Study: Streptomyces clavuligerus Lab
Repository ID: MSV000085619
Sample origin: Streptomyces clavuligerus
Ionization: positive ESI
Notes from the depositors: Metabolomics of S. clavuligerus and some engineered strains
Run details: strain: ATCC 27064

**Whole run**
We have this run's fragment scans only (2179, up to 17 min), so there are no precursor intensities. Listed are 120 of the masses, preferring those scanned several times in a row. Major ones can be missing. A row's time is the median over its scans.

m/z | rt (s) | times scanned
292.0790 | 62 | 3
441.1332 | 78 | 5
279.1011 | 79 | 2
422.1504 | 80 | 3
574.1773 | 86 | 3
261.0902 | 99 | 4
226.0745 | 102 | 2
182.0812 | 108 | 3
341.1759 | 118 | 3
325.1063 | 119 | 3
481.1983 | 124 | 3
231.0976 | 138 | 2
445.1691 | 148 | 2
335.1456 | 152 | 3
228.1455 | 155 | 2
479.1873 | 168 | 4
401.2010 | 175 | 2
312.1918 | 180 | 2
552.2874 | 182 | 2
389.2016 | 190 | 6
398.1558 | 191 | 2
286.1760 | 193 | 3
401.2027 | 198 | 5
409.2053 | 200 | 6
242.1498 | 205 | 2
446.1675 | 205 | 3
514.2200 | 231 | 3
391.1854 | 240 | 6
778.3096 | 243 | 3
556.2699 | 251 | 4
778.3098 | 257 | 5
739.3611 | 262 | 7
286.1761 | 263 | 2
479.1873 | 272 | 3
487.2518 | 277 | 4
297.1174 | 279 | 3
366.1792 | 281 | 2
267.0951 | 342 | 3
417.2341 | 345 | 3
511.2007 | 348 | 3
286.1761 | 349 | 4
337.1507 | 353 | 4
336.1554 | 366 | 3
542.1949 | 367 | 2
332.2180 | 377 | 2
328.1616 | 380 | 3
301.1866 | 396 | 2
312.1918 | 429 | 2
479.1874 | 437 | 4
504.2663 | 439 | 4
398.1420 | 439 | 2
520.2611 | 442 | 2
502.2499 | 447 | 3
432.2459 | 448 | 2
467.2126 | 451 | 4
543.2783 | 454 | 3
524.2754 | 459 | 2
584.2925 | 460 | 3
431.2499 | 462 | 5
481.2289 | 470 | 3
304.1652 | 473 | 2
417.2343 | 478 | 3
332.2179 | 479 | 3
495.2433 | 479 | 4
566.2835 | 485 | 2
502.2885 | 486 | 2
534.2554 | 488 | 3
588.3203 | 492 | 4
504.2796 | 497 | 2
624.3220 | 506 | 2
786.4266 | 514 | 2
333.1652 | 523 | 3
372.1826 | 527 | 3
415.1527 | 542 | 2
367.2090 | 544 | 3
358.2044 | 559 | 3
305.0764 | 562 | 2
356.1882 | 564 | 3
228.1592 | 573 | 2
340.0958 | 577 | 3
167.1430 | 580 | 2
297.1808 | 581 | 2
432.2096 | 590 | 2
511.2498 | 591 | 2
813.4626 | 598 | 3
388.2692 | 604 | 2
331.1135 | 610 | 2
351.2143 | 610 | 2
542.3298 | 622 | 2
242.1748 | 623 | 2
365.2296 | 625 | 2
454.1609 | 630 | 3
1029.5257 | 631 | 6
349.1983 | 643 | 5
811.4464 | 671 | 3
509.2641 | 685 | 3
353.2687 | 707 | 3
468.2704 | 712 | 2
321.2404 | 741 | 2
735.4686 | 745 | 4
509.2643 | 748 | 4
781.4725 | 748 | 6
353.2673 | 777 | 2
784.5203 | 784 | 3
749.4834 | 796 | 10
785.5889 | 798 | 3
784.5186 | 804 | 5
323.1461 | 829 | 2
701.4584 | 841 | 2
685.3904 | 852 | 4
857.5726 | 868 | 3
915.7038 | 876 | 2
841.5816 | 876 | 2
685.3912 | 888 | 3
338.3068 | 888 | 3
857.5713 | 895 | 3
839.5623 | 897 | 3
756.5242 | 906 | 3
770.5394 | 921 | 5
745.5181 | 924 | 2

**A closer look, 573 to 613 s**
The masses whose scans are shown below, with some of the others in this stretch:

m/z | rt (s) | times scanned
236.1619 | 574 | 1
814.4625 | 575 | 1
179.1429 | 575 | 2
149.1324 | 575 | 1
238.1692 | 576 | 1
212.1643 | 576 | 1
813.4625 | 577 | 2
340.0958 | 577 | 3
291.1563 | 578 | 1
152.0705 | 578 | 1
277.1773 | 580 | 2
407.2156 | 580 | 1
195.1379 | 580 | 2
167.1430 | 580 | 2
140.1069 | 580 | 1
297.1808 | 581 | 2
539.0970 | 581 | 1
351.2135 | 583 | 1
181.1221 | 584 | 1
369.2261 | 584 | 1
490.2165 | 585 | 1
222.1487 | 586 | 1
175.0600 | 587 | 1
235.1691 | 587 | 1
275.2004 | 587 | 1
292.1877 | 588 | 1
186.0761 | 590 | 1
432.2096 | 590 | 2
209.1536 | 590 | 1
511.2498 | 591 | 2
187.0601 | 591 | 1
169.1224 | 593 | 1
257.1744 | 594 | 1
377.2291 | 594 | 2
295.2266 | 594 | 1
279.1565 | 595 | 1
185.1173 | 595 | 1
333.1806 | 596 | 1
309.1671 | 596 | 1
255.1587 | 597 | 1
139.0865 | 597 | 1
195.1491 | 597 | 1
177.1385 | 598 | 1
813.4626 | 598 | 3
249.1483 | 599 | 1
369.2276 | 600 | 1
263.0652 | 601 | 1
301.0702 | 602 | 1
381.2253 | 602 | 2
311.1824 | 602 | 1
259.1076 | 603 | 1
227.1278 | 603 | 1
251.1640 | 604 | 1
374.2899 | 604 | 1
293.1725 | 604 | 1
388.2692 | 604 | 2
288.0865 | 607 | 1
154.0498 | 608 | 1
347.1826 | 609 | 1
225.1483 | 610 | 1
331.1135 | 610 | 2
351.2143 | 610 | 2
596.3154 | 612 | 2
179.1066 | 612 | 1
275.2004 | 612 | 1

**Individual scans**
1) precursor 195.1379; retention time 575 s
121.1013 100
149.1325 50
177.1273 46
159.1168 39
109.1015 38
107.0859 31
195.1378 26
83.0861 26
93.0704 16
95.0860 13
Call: Composition C12H19O2+; not identified further.
Annotated peaks: m/z 195.1378 precursor; m/z 177.1273 C12H17O+ loss of H2O; m/z 159.1168 C12H15+ loss of 2 H2O; m/z 149.1325 C11H17+ loss of CH2O2; m/z 121.1013 C9H13+ loss of C3H6O2; m/z 109.1015 C8H13+ loss of C4H6O2; m/z 107.0859 C8H11+ loss of C4H8O2; m/z 95.0860 C7H11+; m/z 93.0704 C7H9+; m/z 83.0861 C6H11+

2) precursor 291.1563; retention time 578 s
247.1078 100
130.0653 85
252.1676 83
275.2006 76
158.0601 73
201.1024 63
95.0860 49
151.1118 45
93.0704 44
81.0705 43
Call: By mass alone: 151.1118 C10H15O+, 130.0653 C9H8N+, 95.0860 C7H11+, 93.0704 C7H9+, 81.0705 C6H9+. Commonly read as 130.0653 (indole methylene), though other structures fit.

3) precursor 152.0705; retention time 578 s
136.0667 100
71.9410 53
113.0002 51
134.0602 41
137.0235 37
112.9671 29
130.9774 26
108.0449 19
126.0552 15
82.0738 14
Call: Ion formula probably C8H10NO2+. Much of the strong signal is not assigned to this ion.

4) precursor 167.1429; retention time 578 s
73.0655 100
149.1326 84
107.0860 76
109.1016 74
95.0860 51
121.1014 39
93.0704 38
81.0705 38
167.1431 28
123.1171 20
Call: C11H19O+; most likely C11H18O as [M+H]+. No structure assigned.
Chance of each structure for C11H18O [M+H]+: 2,6,6-Trimethyl-1-cyclohexene-1-acetaldehyde, CC1=C(CC=O)C(C)(C)CCC1, p=22%; 3-(2,2,3-trimethylcyclopent-3-en-1-yl)propanal, CC1=CCC(CCC=O)C1(C)C, p=6%; 1-[(1R,2S)-1,2,4-trimethylcyclohex-3-en-1-yl]ethanone, CC(=O)C1(C)CCC(C)=CC1C, p=5%; 2-(3,5,5-trimethylcyclohex-2-en-1-yl)acetaldehyde, CC1=CC(CC=O)CC(C)(C)C1, p=4%; CC(C)=CC1C(CC=O)C1(C)C, p=4%; something else, p=59%
Annotated peaks: m/z 167.1431 precursor; m/z 149.1326 C11H17+ loss of H2O; m/z 123.1171 C9H15+ loss of C2H4O; m/z 121.1014 C9H13+ loss of C2H6O; m/z 109.1016 C8H13+ loss of C3H6O; m/z 107.0860 C8H11+ loss of C3H8O; m/z 95.0860 C7H11+ loss of C4H8O; m/z 93.0704 C7H9+ loss of C4H10O; m/z 81.0705 C6H9+ loss of C5H10O; m/z 73.0655 C4H9O+ loss of C7H10

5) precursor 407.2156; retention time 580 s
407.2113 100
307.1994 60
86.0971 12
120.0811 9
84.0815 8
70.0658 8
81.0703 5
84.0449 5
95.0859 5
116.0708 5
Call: By mass alone: 120.0811 C8H10N+, 116.0708 C5H10NO2+, 95.0859 C7H11+, 86.0971 C5H12N+, 84.0815 C5H10N+, 84.0449 C4H6NO+, 81.0703 C6H9+, 70.0658 C4H8N+. Commonly read as 120.0811 (phenylalanine immonium), 86.0971 (leucine or isoleucine immonium), though other structures fit.

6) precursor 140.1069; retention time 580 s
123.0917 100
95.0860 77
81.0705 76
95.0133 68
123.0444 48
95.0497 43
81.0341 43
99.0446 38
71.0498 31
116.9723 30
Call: Ion formula probably C8H14NO+.
Annotated peaks: m/z 95.0860 C7H11+ loss of CH3NO; m/z 95.0497 C6H7O+ loss of C2H7N; m/z 81.0705 C6H9+ loss of C2H5NO; m/z 81.0341 C5H5O+ loss of C3H9N; m/z 71.0498 C4H7O+ loss of C4H7N

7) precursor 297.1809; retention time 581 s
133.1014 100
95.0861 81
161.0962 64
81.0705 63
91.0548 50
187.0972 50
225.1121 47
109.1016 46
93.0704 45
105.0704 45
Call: Composition C15H25N2O4+; not identified further. A better scan would help confirm this.
Annotated peaks: m/z 225.1121 C12H17O4+ loss of C3H8N2; m/z 187.0972 C9H15O4+; m/z 161.0962 C11H13O+; m/z 133.1014 C10H13+; m/z 109.1016 C8H13+; m/z 105.0704 C8H9+; m/z 95.0861 C7H11+; m/z 93.0704 C7H9+; m/z 91.0548 C7H7+; m/z 81.0705 C6H9+

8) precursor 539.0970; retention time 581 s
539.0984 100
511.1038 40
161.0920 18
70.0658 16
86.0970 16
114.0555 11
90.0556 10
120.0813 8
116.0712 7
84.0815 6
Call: Mass differences fit CO to 511.1038. By mass alone: 161.0920 C6H13N2O3+, 120.0813 C8H10N+, 116.0712 C5H10NO2+, 114.0555 C5H8NO2+, 90.0556 C3H8NO2+, 86.0970 C5H12N+, 84.0815 C5H10N+. Commonly read as 120.0813 (phenylalanine immonium), 86.0970 (leucine or isoleucine immonium), 84.0815 (lysine or pipecolate immonium), though other structures fit.

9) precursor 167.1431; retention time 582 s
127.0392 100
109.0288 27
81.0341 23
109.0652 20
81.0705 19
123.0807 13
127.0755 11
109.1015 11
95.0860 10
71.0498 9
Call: C11H19O+; most likely C11H18O as [M+H]+. No structure assigned. Much of the strong signal is not assigned to this ion.

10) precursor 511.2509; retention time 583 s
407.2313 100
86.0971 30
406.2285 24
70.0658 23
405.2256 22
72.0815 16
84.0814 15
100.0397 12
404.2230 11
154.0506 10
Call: By mass alone: 154.0506 C7H8NO3+, 100.0397 C4H6NO2+, 86.0971 C5H12N+, 84.0814 C5H10N+. Commonly read as 86.0971 (leucine or isoleucine immonium), though other structures fit.

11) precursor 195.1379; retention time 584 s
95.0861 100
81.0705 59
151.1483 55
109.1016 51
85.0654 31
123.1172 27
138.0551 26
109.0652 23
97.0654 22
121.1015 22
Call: Composition C12H19O2+; not identified further.
Annotated peaks: m/z 151.1483 C11H19+ loss of CO2; m/z 123.1172 C9H15+ loss of C3H4O2; m/z 121.1015 C9H13+ loss of C3H6O2; m/z 109.1016 C8H13+ loss of C4H6O2; m/z 109.0652 C7H9O+ loss of C5H10O; m/z 97.0654 C6H9O+ loss of C6H10O; m/z 95.0861 C7H11+; m/z 85.0654 C5H9O+; m/z 81.0705 C6H9+

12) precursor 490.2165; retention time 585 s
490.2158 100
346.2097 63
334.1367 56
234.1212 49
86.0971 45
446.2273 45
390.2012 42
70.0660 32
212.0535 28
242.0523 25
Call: Mass differences fit CO2 to 446.2273. By mass alone: 86.0971 C5H12N+. Commonly read as 86.0971 (leucine or isoleucine immonium), though other structures fit.

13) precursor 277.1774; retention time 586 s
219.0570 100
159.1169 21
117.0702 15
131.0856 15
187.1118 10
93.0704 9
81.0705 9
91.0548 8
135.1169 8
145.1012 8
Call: Ion formula probably C15H26NaO3+. Much of the strong signal is not assigned to this ion.

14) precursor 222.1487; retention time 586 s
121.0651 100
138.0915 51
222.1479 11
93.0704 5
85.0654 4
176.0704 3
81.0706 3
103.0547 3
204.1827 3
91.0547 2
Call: C5:0 Tyramine, C13H19NO2, [M+H]+, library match (level 2). SMILES CCCCC(=O)NCCc1ccc(O)cc1.
Annotated peaks: m/z 222.1479 precursor; m/z 138.0915 C8H12NO+ (piece *NCCc1ccc(O)cc1); m/z 121.0651 C8H9O+ (piece *CCc1ccc(O)cc1); m/z 103.0547 C8H7+; m/z 93.0704 C7H9+; m/z 91.0547 C7H7+ benzyl/tropylium; m/z 85.0654 C5H9O+ (piece *C(=O)CCCC)

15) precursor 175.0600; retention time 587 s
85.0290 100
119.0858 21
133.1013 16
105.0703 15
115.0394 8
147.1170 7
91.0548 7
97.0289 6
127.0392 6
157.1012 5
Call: Composition C7H11O5+; not identified further.
Chance of each structure for C7H12O6 [M+H-H2O]+: CC(=O)OC1C(CO)OC(O)C1O, p=24%; CC(=O)OC1C(O)OC(CO)C1O, p=20%; CC(=O)OC1OC(CO)C(O)C1O, p=6%; something else, p=50%
Annotated peaks: m/z 127.0392 C6H7O3+ loss of CH4O2; m/z 115.0394 C5H7O3+ loss of C2H4O2; m/z 97.0289 C5H5O2+ loss of C2H6O3; m/z 85.0290 C4H5O2+ loss of C3H6O3

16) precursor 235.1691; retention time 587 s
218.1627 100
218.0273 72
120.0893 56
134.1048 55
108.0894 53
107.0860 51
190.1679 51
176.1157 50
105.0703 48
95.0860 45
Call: By mass alone: 107.0860 C8H11+, 105.0703 C8H9+, 95.0860 C7H11+.

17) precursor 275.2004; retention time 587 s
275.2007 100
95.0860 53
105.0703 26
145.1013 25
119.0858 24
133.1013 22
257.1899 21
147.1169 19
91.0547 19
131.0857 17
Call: Composition C18H27O2+; not identified further.
Annotated peaks: m/z 275.2007 precursor; m/z 257.1899 C18H25O+ loss of H2O; m/z 147.1169 C11H15+; m/z 145.1013 C11H13+; m/z 133.1013 C10H13+; m/z 131.0857 C10H11+; m/z 119.0858 C9H11+; m/z 105.0703 C8H9+; m/z 95.0860 C7H11+; m/z 91.0547 C7H7+

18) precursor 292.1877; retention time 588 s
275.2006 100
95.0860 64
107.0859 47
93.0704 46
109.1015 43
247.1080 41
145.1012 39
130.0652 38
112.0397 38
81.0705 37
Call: By mass alone: 112.0397 C5H6NO2+, 109.1015 C8H13+, 107.0859 C8H11+, 95.0860 C7H11+, 93.0704 C7H9+, 81.0705 C6H9+.

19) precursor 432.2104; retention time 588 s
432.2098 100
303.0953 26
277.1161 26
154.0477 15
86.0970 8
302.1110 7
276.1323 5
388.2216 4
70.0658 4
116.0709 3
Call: C20H31N3NaO6+; most likely C20H31N3O6 as [M+Na]+. No structure assigned.
Annotated peaks: m/z 432.2098 precursor; m/z 388.2216 C19H31N3NaO4+ loss of CO2; m/z 303.0953 C13H16N2NaO5+; m/z 302.1110 C13H17N3NaO4+; m/z 277.1161 C12H18N2NaO4+; m/z 276.1323 C12H19N3NaO3+; m/z 154.0477 C5H9NNaO3+; m/z 116.0709 C5H10NO2+; m/z 86.0970 C5H12N+; m/z 70.0658 C4H8N+

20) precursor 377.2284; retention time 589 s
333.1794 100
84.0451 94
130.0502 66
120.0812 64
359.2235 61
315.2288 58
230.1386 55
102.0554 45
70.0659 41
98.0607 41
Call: By mass alone: 130.0502 C5H8NO3+, 120.0812 C8H10N+, 102.0554 C4H8NO2+, 98.0607 C5H8NO+, 84.0451 C4H6NO+. Commonly read as 120.0812 (phenylalanine immonium), 84.0451 (glutamate or glutamine fragment), though other structures fit.

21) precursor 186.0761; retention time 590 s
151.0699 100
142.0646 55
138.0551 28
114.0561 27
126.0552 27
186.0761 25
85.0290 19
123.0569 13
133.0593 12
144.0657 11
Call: Ion formula probably C8H12NO4+. Much of the strong signal is not assigned to this ion.

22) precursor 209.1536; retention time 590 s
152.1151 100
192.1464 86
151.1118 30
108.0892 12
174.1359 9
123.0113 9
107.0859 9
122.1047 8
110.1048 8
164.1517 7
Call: C13H21O2+; most likely C13H20O2 as [M+H]+. No structure assigned. Much of the strong signal is not assigned to this ion.

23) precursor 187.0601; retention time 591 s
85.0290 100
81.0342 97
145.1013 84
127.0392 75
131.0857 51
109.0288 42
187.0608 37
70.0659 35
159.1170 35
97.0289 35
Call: Mass differences fit C2H4O2 to 127.0392. By mass alone: 127.0392 C6H7O3+, 109.0288 C6H5O2+, 97.0289 C5H5O2+, 85.0290 C4H5O2+, 81.0342 C5H5O+.

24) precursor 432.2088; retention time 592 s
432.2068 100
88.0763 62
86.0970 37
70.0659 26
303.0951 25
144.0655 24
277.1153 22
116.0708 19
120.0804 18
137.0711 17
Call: By mass alone: 144.0655 C6H10NO3+, 137.0711 C7H9N2O+, 116.0708 C5H10NO2+, 88.0763 C4H10NO+, 86.0970 C5H12N+. Commonly read as 86.0970 (leucine or isoleucine immonium), though other structures fit.

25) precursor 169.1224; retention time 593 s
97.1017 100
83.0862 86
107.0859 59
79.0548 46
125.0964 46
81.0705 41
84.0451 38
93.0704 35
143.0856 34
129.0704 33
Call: By mass alone: 125.0964 C8H13O+, 107.0859 C8H11+, 97.1017 C7H13+, 93.0704 C7H9+, 83.0862 C6H11+, 81.0705 C6H9+, 79.0548 C6H7+.

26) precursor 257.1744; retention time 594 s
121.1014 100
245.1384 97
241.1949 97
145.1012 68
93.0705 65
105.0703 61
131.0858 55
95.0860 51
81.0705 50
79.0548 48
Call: By mass alone: 121.1014 C9H13+, 95.0860 C7H11+, 93.0705 C7H9+, 81.0705 C6H9+, 79.0548 C6H7+.

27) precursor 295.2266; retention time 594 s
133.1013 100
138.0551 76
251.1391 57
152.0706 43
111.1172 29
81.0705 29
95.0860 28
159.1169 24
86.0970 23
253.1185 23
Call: By mass alone: 133.1013 C10H13+, 111.1172 C8H15+, 95.0860 C7H11+, 86.0970 C5H12N+, 81.0705 C6H9+. Commonly read as 86.0970 (leucine or isoleucine immonium), though other structures fit.

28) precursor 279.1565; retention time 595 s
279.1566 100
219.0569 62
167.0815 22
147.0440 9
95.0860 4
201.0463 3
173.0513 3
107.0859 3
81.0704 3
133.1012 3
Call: Ion formula probably C14H24NaO4+. A better scan would help confirm this.

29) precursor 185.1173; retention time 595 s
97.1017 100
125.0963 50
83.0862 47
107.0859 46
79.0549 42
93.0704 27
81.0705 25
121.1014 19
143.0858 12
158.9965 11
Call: Composition C10H17O3+; not identified further.
Annotated peaks: m/z 125.0963 C8H13O+ loss of C2H4O2; m/z 121.1014 C9H13+ loss of CH2O2 + H2O; m/z 107.0859 C8H11+ loss of C2H6O3; m/z 97.1017 C7H13+ loss of C3H4O3; m/z 93.0704 C7H9+ loss of C3H8O3; m/z 83.0862 C6H11+; m/z 81.0705 C6H9+; m/z 79.0549 C6H7+

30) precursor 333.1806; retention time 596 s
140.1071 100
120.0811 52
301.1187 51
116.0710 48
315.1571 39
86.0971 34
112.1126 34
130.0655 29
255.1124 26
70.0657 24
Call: C18H25N2O4+; most likely C18H24N2O4 as [M+H]+. No structure assigned.
Annotated peaks: m/z 255.1124 C15H15N2O2+; m/z 140.1071 C8H14NO+; m/z 130.0655 C9H8N+; m/z 120.0811 C8H10N+; m/z 116.0710 C5H10NO2+; m/z 112.1126 C7H14N+; m/z 86.0971 C5H12N+; m/z 70.0657 C4H8N+

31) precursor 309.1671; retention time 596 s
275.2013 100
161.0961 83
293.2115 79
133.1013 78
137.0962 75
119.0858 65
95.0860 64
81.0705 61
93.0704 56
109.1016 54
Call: By mass alone: 137.0962 C9H13O+, 133.1013 C10H13+, 119.0858 C9H11+, 109.1016 C8H13+, 95.0860 C7H11+, 93.0704 C7H9+, 81.0705 C6H9+.

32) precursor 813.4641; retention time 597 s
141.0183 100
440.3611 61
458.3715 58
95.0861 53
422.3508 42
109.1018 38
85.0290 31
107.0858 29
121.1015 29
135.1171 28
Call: Tentatively Kudzusaponin SA1, CC1(C)CC2C3=CCC4C5(C)CCC(OC6OC(C(=O)O)C(O)C(O)C6OC6OC(CO)C(O)C(O)C6O)C(C)(CO)C5CCC4(C)C3(C)CCC2(C)C(O)C1O or a related isomer (C42H68O15, [M+H]+).
Annotated peaks: m/z 141.0183 C6H5O4+; m/z 135.1171 C10H15+; m/z 121.1015 C9H13+; m/z 109.1018 C8H13+; m/z 107.0858 C8H11+; m/z 95.0861 C7H11+; m/z 85.0290 C4H5O2+

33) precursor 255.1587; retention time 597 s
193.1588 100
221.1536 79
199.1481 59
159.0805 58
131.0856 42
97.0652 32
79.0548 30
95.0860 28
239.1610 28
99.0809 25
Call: Composition C14H23O4+; not identified further.
Annotated peaks: m/z 193.1588 C13H21O+ loss of CH2O3; m/z 159.0805 C11H11O+; m/z 131.0856 C10H11+; m/z 99.0809 C6H11O+; m/z 97.0652 C6H9O+; m/z 95.0860 C7H11+; m/z 79.0548 C6H7+

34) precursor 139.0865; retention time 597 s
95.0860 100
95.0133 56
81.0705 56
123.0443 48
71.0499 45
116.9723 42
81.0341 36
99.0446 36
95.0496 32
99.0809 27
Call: Ion formula probably C7H11N2O+.

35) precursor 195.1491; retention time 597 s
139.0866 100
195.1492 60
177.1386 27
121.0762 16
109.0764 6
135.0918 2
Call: Composition C11H19N2O+; not identified further. Likely class: Diazines.
Annotated peaks: m/z 195.1492 precursor; m/z 177.1386 C11H17N2+ loss of H2O; m/z 139.0866 C7H11N2O+ loss of C4H8; m/z 121.0762 C7H9N2+ loss of C4H10O; m/z 109.0764 C6H9N2+ loss of C5H10O

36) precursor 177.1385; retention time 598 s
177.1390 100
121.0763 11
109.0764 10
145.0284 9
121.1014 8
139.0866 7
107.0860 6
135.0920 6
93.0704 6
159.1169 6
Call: C11H17N2+; most likely C11H16N2 as [M+H]+. No structure assigned.
Annotated peaks: m/z 177.1390 precursor; m/z 135.0920 C8H11N2+ loss of C3H6; m/z 121.1014 C9H13+ loss of C2H4N2; m/z 121.0763 C7H9N2+ loss of C4H8; m/z 109.0764 C6H9N2+ loss of C5H8; m/z 107.0860 C8H11+ loss of C3H6N2; m/z 93.0704 C7H9+ loss of C4H8N2

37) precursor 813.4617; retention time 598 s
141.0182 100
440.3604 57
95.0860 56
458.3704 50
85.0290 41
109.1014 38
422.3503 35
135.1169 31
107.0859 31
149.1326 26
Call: Tentatively Kudzusaponin SA1, CC1(C)CC2C3=CCC4C5(C)CCC(OC6OC(C(=O)O)C(O)C(O)C6OC6OC(CO)C(O)C(O)C6O)C(C)(CO)C5CCC4(C)C3(C)CCC2(C)C(O)C1O or a related isomer (C42H68O15, [M+H]+).
Annotated peaks: m/z 149.1326 C11H17+; m/z 141.0182 C6H5O4+; m/z 135.1169 C10H15+; m/z 109.1014 C8H13+; m/z 107.0859 C8H11+; m/z 95.0860 C7H11+; m/z 85.0290 C4H5O2+

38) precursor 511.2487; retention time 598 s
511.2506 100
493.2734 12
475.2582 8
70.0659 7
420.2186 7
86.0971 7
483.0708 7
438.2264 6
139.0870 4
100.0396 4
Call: By mass alone: 139.0870 C7H11N2O+, 100.0396 C4H6NO2+, 86.0971 C5H12N+. Commonly read as 86.0971 (leucine or isoleucine immonium), though other structures fit.

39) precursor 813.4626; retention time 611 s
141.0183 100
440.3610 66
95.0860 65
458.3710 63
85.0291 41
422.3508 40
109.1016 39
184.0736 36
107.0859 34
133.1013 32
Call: By mass alone: 141.0183 C6H5O4+, 133.1013 C10H13+, 109.1016 C8H13+, 107.0859 C8H11+, 95.0860 C7H11+, 85.0291 C4H5O2+.

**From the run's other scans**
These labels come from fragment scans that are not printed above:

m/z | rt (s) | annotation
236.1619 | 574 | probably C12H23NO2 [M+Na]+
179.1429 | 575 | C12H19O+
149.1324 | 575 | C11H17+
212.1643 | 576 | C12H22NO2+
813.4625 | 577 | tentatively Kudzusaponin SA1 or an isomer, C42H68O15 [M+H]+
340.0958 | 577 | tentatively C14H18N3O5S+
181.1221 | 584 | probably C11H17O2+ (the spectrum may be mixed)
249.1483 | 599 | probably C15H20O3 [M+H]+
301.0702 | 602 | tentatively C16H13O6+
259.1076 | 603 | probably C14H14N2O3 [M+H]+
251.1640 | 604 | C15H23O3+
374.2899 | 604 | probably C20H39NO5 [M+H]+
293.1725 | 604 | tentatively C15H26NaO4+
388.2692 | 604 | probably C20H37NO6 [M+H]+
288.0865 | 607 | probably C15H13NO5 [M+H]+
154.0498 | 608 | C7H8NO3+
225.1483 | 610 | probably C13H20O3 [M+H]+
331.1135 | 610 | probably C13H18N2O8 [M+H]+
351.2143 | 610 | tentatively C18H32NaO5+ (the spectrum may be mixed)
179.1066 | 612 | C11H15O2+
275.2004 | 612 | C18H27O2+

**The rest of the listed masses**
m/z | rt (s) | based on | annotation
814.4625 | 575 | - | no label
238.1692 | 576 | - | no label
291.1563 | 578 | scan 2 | no label
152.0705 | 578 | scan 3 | tentatively C8H10NO2+ (the spectrum may be mixed)
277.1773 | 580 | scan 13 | tentatively C15H26NaO3+ (the spectrum may be mixed)
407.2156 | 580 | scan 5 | no label
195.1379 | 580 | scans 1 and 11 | C12H19O2+
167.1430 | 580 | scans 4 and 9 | probably C11H18O [M+H]+
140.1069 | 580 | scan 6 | tentatively C8H14NO+
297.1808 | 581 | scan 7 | probably C15H25N2O4+
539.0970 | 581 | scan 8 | no label
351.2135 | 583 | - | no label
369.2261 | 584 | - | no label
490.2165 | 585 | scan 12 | no label
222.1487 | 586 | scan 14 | putatively C5:0 Tyramine, C13H19NO2 [M+H]+
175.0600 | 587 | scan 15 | C7H11O5+
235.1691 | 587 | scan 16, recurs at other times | no label (perhaps background, or a peak's tail)
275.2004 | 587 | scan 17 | C18H27O2+
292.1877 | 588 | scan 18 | no label
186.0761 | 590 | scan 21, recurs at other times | tentatively C8H12NO4+ (the spectrum may be mixed) (perhaps background, or a peak's tail)
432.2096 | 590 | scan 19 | probably C20H31N3O6 [M+Na]+
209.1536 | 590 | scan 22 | probably C13H20O2 [M+H]+ (the spectrum may be mixed)
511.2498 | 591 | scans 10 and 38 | no label
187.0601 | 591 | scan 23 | no label
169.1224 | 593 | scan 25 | no label
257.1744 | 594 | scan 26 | no label
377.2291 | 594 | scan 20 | no label
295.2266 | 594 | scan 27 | no label
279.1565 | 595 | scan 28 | tentatively C14H24NaO4+
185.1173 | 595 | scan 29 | C10H17O3+
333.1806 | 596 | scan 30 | probably C18H24N2O4 [M+H]+
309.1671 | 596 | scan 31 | no label
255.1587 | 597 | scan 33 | C14H23O4+
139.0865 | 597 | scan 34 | tentatively C7H11N2O+
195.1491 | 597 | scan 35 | C11H19N2O+
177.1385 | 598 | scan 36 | probably C11H16N2 [M+H]+
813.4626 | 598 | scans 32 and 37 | tentatively Kudzusaponin SA1 or an isomer, C42H68O15 [M+H]+
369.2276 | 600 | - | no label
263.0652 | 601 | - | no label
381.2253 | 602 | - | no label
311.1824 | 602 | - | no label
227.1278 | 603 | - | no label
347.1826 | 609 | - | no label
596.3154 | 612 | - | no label